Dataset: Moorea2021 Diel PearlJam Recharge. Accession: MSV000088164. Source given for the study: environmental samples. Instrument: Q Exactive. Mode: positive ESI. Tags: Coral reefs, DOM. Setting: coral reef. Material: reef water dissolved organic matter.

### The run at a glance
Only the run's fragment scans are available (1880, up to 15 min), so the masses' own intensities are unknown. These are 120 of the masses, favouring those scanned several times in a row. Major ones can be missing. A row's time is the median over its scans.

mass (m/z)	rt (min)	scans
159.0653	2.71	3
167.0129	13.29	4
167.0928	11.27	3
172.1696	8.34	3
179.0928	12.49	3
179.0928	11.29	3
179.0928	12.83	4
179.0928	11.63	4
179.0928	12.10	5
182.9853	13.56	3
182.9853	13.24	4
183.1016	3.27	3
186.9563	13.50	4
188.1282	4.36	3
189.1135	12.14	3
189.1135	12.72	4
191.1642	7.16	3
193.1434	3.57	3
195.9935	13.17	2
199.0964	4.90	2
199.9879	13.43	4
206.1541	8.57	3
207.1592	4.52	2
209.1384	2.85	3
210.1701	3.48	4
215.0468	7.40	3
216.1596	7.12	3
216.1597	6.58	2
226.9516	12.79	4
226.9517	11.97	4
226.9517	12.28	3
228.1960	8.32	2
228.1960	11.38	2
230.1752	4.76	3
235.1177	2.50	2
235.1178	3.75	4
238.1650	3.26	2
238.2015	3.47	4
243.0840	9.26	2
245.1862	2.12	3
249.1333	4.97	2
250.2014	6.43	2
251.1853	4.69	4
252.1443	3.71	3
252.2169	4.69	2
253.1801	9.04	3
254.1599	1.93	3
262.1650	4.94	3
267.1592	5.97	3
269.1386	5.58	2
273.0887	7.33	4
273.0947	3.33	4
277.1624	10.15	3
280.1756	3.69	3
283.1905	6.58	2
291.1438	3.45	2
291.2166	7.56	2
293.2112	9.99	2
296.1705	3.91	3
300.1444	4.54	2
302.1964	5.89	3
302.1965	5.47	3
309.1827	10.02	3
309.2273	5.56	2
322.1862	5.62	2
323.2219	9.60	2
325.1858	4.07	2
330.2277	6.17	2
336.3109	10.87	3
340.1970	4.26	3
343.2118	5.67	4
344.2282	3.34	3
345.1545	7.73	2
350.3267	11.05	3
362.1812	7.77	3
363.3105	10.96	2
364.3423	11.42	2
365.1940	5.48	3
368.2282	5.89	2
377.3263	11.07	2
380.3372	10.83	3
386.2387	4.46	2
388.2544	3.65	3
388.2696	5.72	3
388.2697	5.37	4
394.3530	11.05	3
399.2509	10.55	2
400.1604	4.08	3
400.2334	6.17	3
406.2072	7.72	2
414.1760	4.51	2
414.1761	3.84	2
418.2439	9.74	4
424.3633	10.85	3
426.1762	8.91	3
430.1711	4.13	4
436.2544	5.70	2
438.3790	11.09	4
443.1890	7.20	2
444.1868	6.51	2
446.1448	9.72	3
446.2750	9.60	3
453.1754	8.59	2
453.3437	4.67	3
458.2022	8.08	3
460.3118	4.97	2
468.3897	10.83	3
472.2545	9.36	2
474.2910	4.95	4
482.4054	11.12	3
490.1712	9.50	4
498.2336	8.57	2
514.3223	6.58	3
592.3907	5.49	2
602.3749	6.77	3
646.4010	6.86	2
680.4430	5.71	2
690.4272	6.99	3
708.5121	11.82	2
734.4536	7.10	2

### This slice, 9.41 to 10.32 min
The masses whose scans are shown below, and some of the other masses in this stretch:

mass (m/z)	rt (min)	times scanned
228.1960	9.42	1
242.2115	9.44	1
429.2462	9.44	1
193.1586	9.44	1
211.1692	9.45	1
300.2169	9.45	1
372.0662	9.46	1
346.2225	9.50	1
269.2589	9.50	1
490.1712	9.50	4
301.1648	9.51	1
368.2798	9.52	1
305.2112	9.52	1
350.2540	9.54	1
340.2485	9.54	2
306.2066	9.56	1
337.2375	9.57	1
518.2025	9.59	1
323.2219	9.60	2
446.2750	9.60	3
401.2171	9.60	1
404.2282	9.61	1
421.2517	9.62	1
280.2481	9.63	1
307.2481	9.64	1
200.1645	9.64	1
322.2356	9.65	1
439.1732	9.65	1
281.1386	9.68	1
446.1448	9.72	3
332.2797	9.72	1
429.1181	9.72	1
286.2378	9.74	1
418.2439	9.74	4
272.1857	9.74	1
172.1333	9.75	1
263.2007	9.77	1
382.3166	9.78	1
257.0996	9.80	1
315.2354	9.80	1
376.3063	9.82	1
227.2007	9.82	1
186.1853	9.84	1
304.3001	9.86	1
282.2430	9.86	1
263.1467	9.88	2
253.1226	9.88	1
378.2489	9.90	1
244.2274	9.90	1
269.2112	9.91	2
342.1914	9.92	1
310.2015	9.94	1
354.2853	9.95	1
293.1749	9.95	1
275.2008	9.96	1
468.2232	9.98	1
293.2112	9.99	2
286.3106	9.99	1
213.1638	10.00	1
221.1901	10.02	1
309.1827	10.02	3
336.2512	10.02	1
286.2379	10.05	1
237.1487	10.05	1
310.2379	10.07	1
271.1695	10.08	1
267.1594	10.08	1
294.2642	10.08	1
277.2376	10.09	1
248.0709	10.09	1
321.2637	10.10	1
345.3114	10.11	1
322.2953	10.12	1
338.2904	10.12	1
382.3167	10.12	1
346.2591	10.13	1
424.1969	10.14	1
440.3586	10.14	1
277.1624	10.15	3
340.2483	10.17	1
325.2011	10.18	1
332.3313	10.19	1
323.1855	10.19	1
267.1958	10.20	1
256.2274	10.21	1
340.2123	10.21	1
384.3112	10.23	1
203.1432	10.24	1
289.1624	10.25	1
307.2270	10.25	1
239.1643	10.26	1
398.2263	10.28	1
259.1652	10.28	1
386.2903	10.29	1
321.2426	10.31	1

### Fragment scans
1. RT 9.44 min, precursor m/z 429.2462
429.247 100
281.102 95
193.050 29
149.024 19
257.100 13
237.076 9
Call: Ion formula C20H38NaO8+; adduct and structure open. This ion alone may not settle the call.

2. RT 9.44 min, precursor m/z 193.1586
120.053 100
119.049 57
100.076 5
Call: Ion formula C13H21O+; adduct and structure open. A better scan would help confirm this. Much of the strong signal is not assigned to this ion.

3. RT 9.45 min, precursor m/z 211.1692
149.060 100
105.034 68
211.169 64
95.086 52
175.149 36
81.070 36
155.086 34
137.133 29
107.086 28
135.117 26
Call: C13H23O2+; most likely C13H22O2 as [M+H]+. No structure assigned. Estimated probability 0.82.
Peak formulas, by exact mass:
  m/z 211.169 C13H23O2+ precursor
  m/z 175.149 C13H19+
  m/z 137.133 C10H17+
  m/z 135.117 C10H15+
  m/z 107.086 C8H11+
  m/z 95.086 C7H11+
  m/z 81.070 C6H9+

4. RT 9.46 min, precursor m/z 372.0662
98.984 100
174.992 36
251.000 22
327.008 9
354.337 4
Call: Ion formula probably C11H26Cl3NO4P+. Estimated probability 0.54.
Peak formulas, by exact mass:
  m/z 327.008 C9H19Cl3O4P+

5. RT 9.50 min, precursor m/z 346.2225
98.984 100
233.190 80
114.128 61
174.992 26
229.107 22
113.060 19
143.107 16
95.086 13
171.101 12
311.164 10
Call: Ion formula probably C17H32NO6+. A better scan would help confirm this. Estimated probability 0.82.
Peak formulas, by exact mass:
  m/z 233.190 C16H25O+
  m/z 229.107 C11H17O5+
  m/z 171.101 C9H15O3+
  m/z 143.107 C8H15O2+
  m/z 113.060 C6H9O2+
  m/z 95.086 C7H11+

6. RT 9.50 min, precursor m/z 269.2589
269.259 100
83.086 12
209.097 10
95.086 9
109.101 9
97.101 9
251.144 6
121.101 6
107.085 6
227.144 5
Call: Ion formula probably C16H33N2O+. This ion alone may not settle the call. Estimated probability 0.63.
Peak formulas, by exact mass:
  m/z 269.259 C16H33N2O+ precursor
  m/z 121.101 C9H13+
  m/z 109.101 C8H13+
  m/z 107.085 C8H11+
  m/z 97.101 C7H13+
  m/z 95.086 C7H11+
  m/z 83.086 C6H11+

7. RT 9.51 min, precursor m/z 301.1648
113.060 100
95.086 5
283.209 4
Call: Ion formula probably C15H25O6+. A better scan would help confirm this. Estimated probability 0.79.
Ranked candidates for C15H24O6 [M+H]+:
  CCC(=O)OC1CC2CC(OC(=O)CO)C1(C)OC2(C)C 7%
  CC(=O)COC1CC2CC(OCC(=O)O)C1(C)OC2(C)C 3%
  something else 90%
Peak formulas, by exact mass:
  m/z 113.060 C6H9O2+
  m/z 95.086 C7H11+

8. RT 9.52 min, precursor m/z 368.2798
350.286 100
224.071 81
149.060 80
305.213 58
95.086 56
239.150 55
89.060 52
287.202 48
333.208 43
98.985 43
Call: Ion formula probably C21H38NO4+.

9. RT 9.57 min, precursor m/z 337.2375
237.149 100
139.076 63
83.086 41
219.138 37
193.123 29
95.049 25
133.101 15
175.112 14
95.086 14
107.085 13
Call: Ion formula C20H33O4+; adduct and structure open. Estimated probability 1.00.
Peak formulas, by exact mass:
  m/z 237.149 C14H21O3+
  m/z 219.138 C14H19O2+
  m/z 193.123 C12H17O2+
  m/z 175.112 C12H15O+
  m/z 139.076 C8H11O2+
  m/z 133.101 C10H13+
  m/z 107.085 C8H11+
  m/z 95.086 C7H11+
  m/z 95.049 C6H7O+
  m/z 83.086 C6H11+

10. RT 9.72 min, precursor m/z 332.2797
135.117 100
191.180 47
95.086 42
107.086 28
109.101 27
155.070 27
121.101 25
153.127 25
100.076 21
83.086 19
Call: Ion formula C18H38NO4+; adduct and structure open. Estimated probability 0.98.
Peak formulas, by exact mass:
  m/z 155.070 C8H11O3+
  m/z 153.127 C10H17O+
  m/z 135.117 C10H15+
  m/z 121.101 C9H13+
  m/z 109.101 C8H13+
  m/z 107.086 C8H11+
  m/z 95.086 C7H11+
  m/z 83.086 C6H11+

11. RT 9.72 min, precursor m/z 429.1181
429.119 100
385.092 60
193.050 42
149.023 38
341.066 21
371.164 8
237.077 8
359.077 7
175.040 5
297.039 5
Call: C22H21O9+; most likely C22H20O9 as [M+H]+. No structure assigned. Estimated probability 0.82. Likely class: Carboxylic acids and derivatives.
Ranked candidates for C22H20O9 [M+H]+:
  O=C1OCCOCCOC(=O)c2cccc(c2)C(=O)OCCOC(=O)c2cccc1c2 27%
  O=C1OCCOCCOC(=O)c2ccc(cc2)C(=O)OCCOC(=O)c2ccc1cc2 27%
  something else 46%
Peak formulas, by exact mass:
  m/z 429.119 C22H21O9+ precursor
  m/z 385.092 C20H17O8+
  m/z 359.077 C18H15O8+
  m/z 341.066 C18H13O7+
  m/z 297.039 C16H9O6+
  m/z 237.077 C12H13O5+
  m/z 193.050 C10H9O4+
  m/z 175.040 C10H7O3+
  m/z 149.023 C8H5O3+

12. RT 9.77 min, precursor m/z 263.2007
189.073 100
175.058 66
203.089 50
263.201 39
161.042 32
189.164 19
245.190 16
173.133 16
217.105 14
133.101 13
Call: Ion formula probably C17H27O2+.

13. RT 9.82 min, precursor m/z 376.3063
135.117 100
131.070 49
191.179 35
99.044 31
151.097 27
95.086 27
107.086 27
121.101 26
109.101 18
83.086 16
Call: C20H42NO5+; most likely C20H38O5 as [M+NH4]+. No structure assigned. Estimated probability 0.87.
Peak formulas, by exact mass:
  m/z 191.179 C14H23+
  m/z 151.097 C6H15O4+
  m/z 135.117 C10H15+
  m/z 131.070 C6H11O3+
  m/z 121.101 C9H13+
  m/z 109.101 C8H13+
  m/z 107.086 C8H11+
  m/z 99.044 C5H7O2+
  m/z 95.086 C7H11+
  m/z 83.086 C6H11+

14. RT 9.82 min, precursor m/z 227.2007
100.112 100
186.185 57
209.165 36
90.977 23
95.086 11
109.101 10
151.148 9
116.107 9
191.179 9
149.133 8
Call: Ion formula C14H27O2+; adduct and structure open. A better scan would help confirm this. Much of the strong signal is not assigned to this ion.

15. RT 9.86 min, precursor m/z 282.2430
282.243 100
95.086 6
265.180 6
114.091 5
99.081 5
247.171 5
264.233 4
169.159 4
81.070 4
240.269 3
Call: Ion formula probably C17H32NO2+. Estimated probability 0.89.
Peak formulas, by exact mass:
  m/z 282.243 C17H32NO2+ precursor
  m/z 264.233 C17H30NO+
  m/z 169.159 C11H21O+
  m/z 114.091 C6H12NO+
  m/z 99.081 C6H11O+
  m/z 95.086 C7H11+
  m/z 81.070 C6H9+

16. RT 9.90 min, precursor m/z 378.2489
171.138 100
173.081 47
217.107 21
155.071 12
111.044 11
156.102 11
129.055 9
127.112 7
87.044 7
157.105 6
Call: Tentatively 6-[2-(2-octanoyloxyethoxy)ethoxy]-6-oxohexanoic acid, CCCCCCCC(=O)OCCOCCOC(=O)CCCCC(=O)O (C18H32O7, [M+NH4]+). Estimated probability 0.59.
Ranked candidates for C18H32O7 [M+NH4]+:
  6-[2-(2-octanoyloxyethoxy)ethoxy]-6-oxohexanoic acid, CCCCCCCC(=O)OCCOCCOC(=O)CCCCC(=O)O 59%
  CCCCC(CC)C(=O)OCCOCCOC(=O)CCCCC(=O)O 4%
  something else 37%
Peak formulas, by exact mass:
  m/z 217.107 C10H17O5+
  m/z 173.081 C8H13O4+
  m/z 171.138 C10H19O2+
  m/z 156.102 C8H14NO2+
  m/z 155.071 C8H11O3+
  m/z 129.055 C6H9O3+
  m/z 127.112 C8H15O+
  m/z 111.044 C6H7O2+
  m/z 87.044 C4H7O2+

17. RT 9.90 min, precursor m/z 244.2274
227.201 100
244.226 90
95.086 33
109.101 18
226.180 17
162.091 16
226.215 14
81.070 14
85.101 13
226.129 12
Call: Ion formula C14H30NO2+; adduct and structure open. Estimated probability 1.00. Likely class: Organonitrogen compounds.
Peak formulas, by exact mass:
  m/z 244.226 C14H30NO2+ precursor
  m/z 227.201 C14H27O2+
  m/z 109.101 C8H13+
  m/z 95.086 C7H11+
  m/z 85.101 C6H13+
  m/z 81.070 C6H9+

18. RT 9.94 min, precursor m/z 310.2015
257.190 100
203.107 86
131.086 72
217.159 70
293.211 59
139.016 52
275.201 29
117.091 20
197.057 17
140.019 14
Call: C17H28NO4+; most likely C17H24O4 as [M+NH4]+. No structure assigned. Much of the strong signal is not assigned to this ion.

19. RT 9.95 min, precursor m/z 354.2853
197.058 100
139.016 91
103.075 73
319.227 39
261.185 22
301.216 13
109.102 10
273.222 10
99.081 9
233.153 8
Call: Ion formula probably C17H40NO6+. A better scan would help confirm this.

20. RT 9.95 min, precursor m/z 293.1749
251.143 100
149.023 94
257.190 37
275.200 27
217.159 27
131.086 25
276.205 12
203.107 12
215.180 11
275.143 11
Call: Comes out with scan 18, and the two masses fit one molecule, C17H24O4, as [M+NH4]+ there and [M+H]+ here. The ion is then C17H25O4+.

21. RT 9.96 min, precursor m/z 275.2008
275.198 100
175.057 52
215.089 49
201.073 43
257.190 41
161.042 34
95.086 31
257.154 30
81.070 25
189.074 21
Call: Ion formula C18H27O2+; adduct and structure open. Estimated probability 1.00.
Peak formulas, by exact mass:
  m/z 275.198 C18H27O2+ precursor
  m/z 257.190 C18H25O+
  m/z 95.086 C7H11+
  m/z 81.070 C6H9+

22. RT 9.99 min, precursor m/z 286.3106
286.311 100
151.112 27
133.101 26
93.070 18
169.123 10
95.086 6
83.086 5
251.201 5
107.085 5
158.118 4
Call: C18H40NO+; most likely C18H39NO as [M+H]+. No structure assigned.

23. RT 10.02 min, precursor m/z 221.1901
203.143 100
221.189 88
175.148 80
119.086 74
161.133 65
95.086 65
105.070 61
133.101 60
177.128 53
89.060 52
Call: Ion formula C15H25O+; adduct and structure open. Estimated probability 1.00.
Peak formulas, by exact mass:
  m/z 221.189 C15H25O+ precursor
  m/z 177.128 C12H17O+
  m/z 175.148 C13H19+
  m/z 161.133 C12H17+
  m/z 133.101 C10H13+
  m/z 119.086 C9H11+
  m/z 105.070 C8H9+
  m/z 95.086 C7H11+

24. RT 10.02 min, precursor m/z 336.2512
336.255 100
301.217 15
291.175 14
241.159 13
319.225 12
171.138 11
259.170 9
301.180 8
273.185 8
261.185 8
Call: Mass differences fit NH3 to 319.225. Small ions: 171.138 C10H19O2+. No confident formula. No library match.

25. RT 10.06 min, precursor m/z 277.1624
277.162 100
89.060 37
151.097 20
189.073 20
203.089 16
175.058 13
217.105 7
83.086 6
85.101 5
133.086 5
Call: Ion formula probably C17H25OS+. A better scan would help confirm this. Estimated probability 0.88.
Peak formulas, by exact mass:
  m/z 277.162 C17H25OS+ precursor
  m/z 217.105 C14H17S+
  m/z 203.089 C13H15S+
  m/z 189.073 C12H13S+
  m/z 175.058 C11H11S+
  m/z 85.101 C6H13+
  m/z 83.086 C6H11+

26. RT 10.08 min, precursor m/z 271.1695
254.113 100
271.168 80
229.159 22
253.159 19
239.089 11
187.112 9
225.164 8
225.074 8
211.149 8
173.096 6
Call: Mass differences fit H2O to 253.159, C2H2O to 229.159. No confident formula. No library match.

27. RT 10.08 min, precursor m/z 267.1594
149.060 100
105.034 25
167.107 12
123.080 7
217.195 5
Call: Tentatively 2-(2-butoxyethoxy)ethyl benzoate, CCCCOCCOCCOC(=O)c1ccccc1 (C15H22O4, [M+H]+). Estimated probability 0.68. Likely class: Benzene and substituted derivatives.
Ranked candidates for C15H22O4 [M+H]+:
  2-(2-butoxyethoxy)ethyl benzoate, CCCCOCCOCCOC(=O)c1ccccc1 68%
  something else 32%
Peak formulas, by exact mass:
  m/z 167.107 C10H15O2+
  m/z 149.060 C9H9O2+
  m/z 123.080 C8H11O+
  m/z 105.034 C7H5O+

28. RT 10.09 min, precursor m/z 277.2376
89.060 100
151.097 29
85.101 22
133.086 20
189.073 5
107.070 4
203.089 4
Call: Likely 2-[2-(2-nonoxyethoxy)ethoxy]ethanol, CCCCCCCCCOCCOCCOCCO (C15H32O4, [M+H]+). Estimated probability 0.74. Likely class: Organooxygen compounds.
Ranked candidates for C15H32O4 [M+H]+:
  2-[2-(2-nonoxyethoxy)ethoxy]ethanol, CCCCCCCCCOCCOCCOCCO 74%
  2-[2-[2-(2-methyloctoxy)ethoxy]ethoxy]ethanol, CCCCCCC(C)COCCOCCOCCO 3%
  something else 23%
Peak formulas, by exact mass:
  m/z 151.097 C6H15O4+ (piece *OCCOCCOCCO)
  m/z 107.070 C4H11O3+ (piece *OCCOCCO)
  m/z 85.101 C6H13+ (piece *CCCCCC)

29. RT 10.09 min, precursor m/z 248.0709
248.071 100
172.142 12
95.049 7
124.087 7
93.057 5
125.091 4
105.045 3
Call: Small ions: 124.087 C6H10N3+, 105.045 C6H5N2+, 95.049 C6H7O+. No confident formula. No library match.

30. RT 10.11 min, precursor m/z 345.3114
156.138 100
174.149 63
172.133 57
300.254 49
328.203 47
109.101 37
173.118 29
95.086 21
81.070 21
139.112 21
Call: Ion formula probably C19H41N2O3+. Estimated probability 0.56.
Peak formulas, by exact mass:
  m/z 300.254 C17H34NO3+
  m/z 174.149 C9H20NO2+
  m/z 173.118 C9H17O3+
  m/z 172.133 C9H18NO2+
  m/z 156.138 C9H18NO+
  m/z 139.112 C9H15O+
  m/z 109.101 C8H13+
  m/z 95.086 C7H11+
  m/z 81.070 C6H9+

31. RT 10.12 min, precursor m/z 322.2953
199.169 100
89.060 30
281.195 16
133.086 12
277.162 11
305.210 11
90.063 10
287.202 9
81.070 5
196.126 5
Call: Ion formula probably C17H40NO4+. Much of the strong signal is not assigned to this ion.

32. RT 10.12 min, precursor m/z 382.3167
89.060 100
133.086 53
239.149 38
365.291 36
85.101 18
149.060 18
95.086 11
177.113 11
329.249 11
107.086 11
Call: Ion formula probably C19H44NO6+. A better scan would help confirm this. Estimated probability 0.76.
Ranked candidates for C19H40O6 [M+NH4]+:
  3,6,9,12,15-Pentaoxatetracosan-1-ol, CCCCCCCCCOCCOCCOCCOCCOCCO 15%
  something else 85%
Peak formulas, by exact mass:
  m/z 365.291 C19H41O6+
  m/z 239.149 C10H23O6+
  m/z 177.113 C8H17O4+
  m/z 133.086 C6H13O3+
  m/z 107.086 C8H11+
  m/z 95.086 C7H11+
  m/z 89.060 C4H9O2+
  m/z 85.101 C6H13+

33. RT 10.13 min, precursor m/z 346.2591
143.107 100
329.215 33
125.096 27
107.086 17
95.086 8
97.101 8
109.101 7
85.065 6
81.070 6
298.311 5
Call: C18H36NO5+; most likely C18H32O5 as [M+NH4]+. No structure assigned. Estimated probability 0.80.
Peak formulas, by exact mass:
  m/z 143.107 C8H15O2+
  m/z 125.096 C8H13O+
  m/z 109.101 C8H13+
  m/z 107.086 C8H11+
  m/z 97.101 C7H13+
  m/z 95.086 C7H11+
  m/z 85.065 C5H9O+
  m/z 81.070 C6H9+

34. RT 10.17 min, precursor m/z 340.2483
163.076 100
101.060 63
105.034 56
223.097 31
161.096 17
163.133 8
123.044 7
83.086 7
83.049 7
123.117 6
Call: C19H34NO4+; most likely C19H30O4 as [M+NH4]+. No structure assigned. Estimated probability 0.89.
Peak formulas, by exact mass:
  m/z 163.133 C8H19O3+
  m/z 163.076 C10H11O2+
  m/z 161.096 C11H13O+
  m/z 123.117 C9H15+
  m/z 123.044 C7H7O2+
  m/z 105.034 C7H5O+
  m/z 101.060 C5H9O2+
  m/z 83.086 C6H11+
  m/z 83.049 C5H7O+

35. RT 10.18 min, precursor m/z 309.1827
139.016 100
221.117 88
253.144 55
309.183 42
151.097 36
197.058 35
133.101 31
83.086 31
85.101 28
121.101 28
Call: Small ions: 151.097 C6H15O4+, 133.101 C10H13+, 121.101 C9H13+, 85.101 C6H13+, 83.086 C6H11+. No confident formula. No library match.

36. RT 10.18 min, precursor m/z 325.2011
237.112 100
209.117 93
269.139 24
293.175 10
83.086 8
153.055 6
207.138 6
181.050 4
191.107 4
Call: C18H29O5+; most likely C18H28O5 as [M+H]+. No structure assigned. Estimated probability 0.82.
Peak formulas, by exact mass:
  m/z 293.175 C17H25O4+
  m/z 269.139 C14H21O5+
  m/z 237.112 C13H17O4+
  m/z 209.117 C12H17O3+
  m/z 207.138 C13H19O2+
  m/z 191.107 C12H15O2+
  m/z 181.050 C9H9O4+
  m/z 153.055 C8H9O3+
  m/z 83.086 C6H11+

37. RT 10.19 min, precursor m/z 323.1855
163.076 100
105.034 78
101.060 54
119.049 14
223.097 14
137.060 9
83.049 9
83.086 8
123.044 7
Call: C18H27O5+; most likely C18H26O5 as [M+H]+. No structure assigned. Estimated probability 0.77.
Peak formulas, by exact mass:
  m/z 223.097 C12H15O4+
  m/z 163.076 C10H11O2+
  m/z 137.060 C8H9O2+
  m/z 123.044 C7H7O2+
  m/z 119.049 C8H7O+
  m/z 105.034 C7H5O+
  m/z 101.060 C5H9O2+
  m/z 83.086 C6H11+
  m/z 83.049 C5H7O+

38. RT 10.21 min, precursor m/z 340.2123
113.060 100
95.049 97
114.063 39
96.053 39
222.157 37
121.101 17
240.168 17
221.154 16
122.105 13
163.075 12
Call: Comes out with scan 37, and the two masses fit one molecule, C18H26O5, as [M+H]+ there and [M+NH4]+ here. That would make the ion C18H30NO5+.
Peak formulas, by exact mass:
  m/z 221.154 C14H21O2+
  m/z 163.075 C10H11O2+
  m/z 121.101 C9H13+
  m/z 113.060 C6H9O2+
  m/z 95.049 C6H7O+

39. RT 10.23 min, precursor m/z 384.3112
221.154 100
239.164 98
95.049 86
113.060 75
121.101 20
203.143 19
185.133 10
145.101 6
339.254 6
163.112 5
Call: Ion formula probably C22H42NO4+. The call may need more than this one scan. Estimated probability 0.61.
Peak formulas, by exact mass:
  m/z 339.254 C20H35O4+
  m/z 239.164 C14H23O3+
  m/z 203.143 C14H19O+
  m/z 185.133 C14H17+
  m/z 163.112 C11H15O+
  m/z 145.101 C11H13+
  m/z 121.101 C9H13+
  m/z 113.060 C6H9O2+
  m/z 95.049 C6H7O+

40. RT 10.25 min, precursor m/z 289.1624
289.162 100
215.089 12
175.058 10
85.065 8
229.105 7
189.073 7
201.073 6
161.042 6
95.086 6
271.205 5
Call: Small ions: 95.086 C7H11+, 85.065 C5H9O+. Tentative formulas, best first: C18H25OS+, score 0.23; C12H26NaO6+, score 0.10. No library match.

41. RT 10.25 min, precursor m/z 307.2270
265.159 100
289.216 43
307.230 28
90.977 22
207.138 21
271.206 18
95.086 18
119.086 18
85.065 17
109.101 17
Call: Ion formula C19H31O3+; adduct and structure open. Estimated probability 1.00.
Peak formulas, by exact mass:
  m/z 307.230 C19H31O3+ precursor
  m/z 289.216 C19H29O2+
  m/z 271.206 C19H27O+
  m/z 207.138 C13H19O2+
  m/z 119.086 C9H11+
  m/z 109.101 C8H13+
  m/z 95.086 C7H11+
  m/z 85.065 C5H9O+

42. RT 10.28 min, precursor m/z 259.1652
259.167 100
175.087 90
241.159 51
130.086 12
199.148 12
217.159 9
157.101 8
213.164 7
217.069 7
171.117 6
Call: Small ions: 130.086 C6H12NO2+. No confident formula. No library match.

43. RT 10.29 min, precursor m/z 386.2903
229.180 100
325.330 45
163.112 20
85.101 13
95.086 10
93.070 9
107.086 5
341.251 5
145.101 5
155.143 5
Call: Ion formula probably C21H40NO5+. Estimated probability 0.89.
Peak formulas, by exact mass:
  m/z 229.180 C13H25O3+
  m/z 163.112 C11H15O+
  m/z 155.143 C10H19O+
  m/z 145.101 C11H13+
  m/z 107.086 C8H11+
  m/z 95.086 C7H11+
  m/z 93.070 C7H9+
  m/z 85.101 C6H13+

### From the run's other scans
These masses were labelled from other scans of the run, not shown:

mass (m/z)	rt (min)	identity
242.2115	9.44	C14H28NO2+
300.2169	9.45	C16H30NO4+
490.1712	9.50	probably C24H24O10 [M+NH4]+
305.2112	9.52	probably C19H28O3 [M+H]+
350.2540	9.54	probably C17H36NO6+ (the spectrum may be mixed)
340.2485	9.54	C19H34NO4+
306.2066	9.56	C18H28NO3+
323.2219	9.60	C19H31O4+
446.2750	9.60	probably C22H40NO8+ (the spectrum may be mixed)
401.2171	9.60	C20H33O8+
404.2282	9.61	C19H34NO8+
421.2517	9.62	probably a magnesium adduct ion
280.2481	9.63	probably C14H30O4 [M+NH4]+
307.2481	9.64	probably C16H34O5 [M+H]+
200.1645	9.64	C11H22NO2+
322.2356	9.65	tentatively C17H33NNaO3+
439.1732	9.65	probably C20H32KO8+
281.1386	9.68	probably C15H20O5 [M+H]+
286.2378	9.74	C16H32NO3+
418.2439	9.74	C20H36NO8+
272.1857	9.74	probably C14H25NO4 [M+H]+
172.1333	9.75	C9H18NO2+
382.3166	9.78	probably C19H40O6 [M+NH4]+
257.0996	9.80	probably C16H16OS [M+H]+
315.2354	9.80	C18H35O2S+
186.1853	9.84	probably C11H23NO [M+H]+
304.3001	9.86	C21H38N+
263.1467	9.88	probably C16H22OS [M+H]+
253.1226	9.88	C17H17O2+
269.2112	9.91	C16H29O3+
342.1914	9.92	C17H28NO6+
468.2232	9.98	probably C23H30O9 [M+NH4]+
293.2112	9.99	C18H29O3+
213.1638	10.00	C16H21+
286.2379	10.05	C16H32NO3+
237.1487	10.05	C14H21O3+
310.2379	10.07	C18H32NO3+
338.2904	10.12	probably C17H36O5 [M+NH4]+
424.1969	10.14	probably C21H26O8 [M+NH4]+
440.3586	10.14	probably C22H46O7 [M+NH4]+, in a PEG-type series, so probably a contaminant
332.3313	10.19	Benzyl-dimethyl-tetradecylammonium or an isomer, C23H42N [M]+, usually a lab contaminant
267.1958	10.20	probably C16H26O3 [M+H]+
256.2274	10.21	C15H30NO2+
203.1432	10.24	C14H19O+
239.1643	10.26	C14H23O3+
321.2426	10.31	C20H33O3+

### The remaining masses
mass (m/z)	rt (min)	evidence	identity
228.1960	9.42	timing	probably [M+NH4]+ of the molecule that gives 211.1692 (C13H22O2)
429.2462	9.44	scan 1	probably C20H38NaO8+
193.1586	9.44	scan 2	probably C13H21O+ (the spectrum may be mixed)
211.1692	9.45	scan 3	probably C13H22O2 [M+H]+
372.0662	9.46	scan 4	tentatively C11H26Cl3NO4P+
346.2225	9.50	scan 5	tentatively C17H32NO6+
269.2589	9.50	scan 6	tentatively C16H33N2O+
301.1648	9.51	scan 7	tentatively C15H25O6+
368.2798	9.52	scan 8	tentatively C21H38NO4+
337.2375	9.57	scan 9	C20H33O4+
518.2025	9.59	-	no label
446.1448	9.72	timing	probably [M+NH4]+ of the molecule that gives 429.1181 (C22H20O9)
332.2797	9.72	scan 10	C18H38NO4+
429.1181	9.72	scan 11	probably C22H20O9 [M+H]+
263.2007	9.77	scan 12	tentatively C17H27O2+
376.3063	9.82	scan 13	probably C20H38O5 [M+NH4]+
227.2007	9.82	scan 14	probably C14H27O2+ (the spectrum may be mixed)
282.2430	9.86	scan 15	tentatively C17H32NO2+
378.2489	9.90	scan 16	tentatively 6-[2-(2-octanoyloxyethoxy)ethoxy]-6-oxohexanoic acid, C18H32O7 [M+NH4]+
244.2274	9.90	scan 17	C14H30NO2+
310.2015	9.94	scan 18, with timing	probably [M+NH4]+ of the molecule that gives 293.1749 (C17H24O4)
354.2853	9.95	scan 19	tentatively C17H40NO6+
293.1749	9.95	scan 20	probably C17H24O4 [M+H]+
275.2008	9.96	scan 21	C18H27O2+
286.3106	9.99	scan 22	probably C18H39NO [M+H]+
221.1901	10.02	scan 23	C15H25O+
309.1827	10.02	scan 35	no label
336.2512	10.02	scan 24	no label
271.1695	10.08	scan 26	no label
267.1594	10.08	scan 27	tentatively 2-(2-butoxyethoxy)ethyl benzoate, C15H22O4 [M+H]+, usually a lab contaminant
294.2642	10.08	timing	probably [M+NH4]+ of the molecule that gives 277.2376 (likely 2-[2-(2-nonoxyethoxy)ethoxy]ethanol), usually a lab contaminant
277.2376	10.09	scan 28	likely 2-[2-(2-nonoxyethoxy)ethoxy]ethanol, C15H32O4 [M+H]+, usually a lab contaminant
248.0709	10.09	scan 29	no label
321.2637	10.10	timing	probably [M+H]+ of the molecule that gives 338.2904 (C17H36O5)
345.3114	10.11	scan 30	tentatively C19H41N2O3+
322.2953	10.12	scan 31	tentatively C17H40NO4+ (the spectrum may be mixed)
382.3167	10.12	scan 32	tentatively C19H44NO6+
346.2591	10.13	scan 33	probably C18H32O5 [M+NH4]+
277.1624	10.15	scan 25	tentatively C17H25OS+
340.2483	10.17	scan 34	probably C19H30O4 [M+NH4]+
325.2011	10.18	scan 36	probably C18H28O5 [M+H]+
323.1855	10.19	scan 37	probably C18H26O5 [M+H]+
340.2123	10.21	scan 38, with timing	probably [M+NH4]+ of the molecule that gives 323.1855 (C18H26O5)
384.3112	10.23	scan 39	tentatively C22H42NO4+
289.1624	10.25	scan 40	no label
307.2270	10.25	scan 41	C19H31O3+
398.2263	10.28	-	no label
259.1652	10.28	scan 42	no label
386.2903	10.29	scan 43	tentatively C21H40NO5+

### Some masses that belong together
- At 9.45 min, 2 masses probably come from one molecule, C13H22O2: 211.1692 [M+H]+ and 228.1960 [M+NH4]+.
- At 9.72 min, 2 masses probably come from one molecule, C22H20O9: 429.1181 [M+H]+ and 446.1448 [M+NH4]+.
- At 9.95 min, 2 masses probably come from one molecule, C17H24O4: 293.1749 [M+H]+ and 310.2015 [M+NH4]+.
- At 10.09 min, 2 masses probably come from one molecule, likely 2-[2-(2-nonoxyethoxy)ethoxy]ethanol (C15H32O4), usually a lab contaminant: 277.2376 [M+H]+ and 294.2642 [M+NH4]+.
- At 10.12 min, 2 masses probably come from one molecule, C17H36O5: 338.2904 [M+NH4]+ and 321.2637 [M+H]+.
- At 10.19 min, 2 masses probably come from one molecule, C18H26O5: 323.1855 [M+H]+ and 340.2123 [M+NH4]+.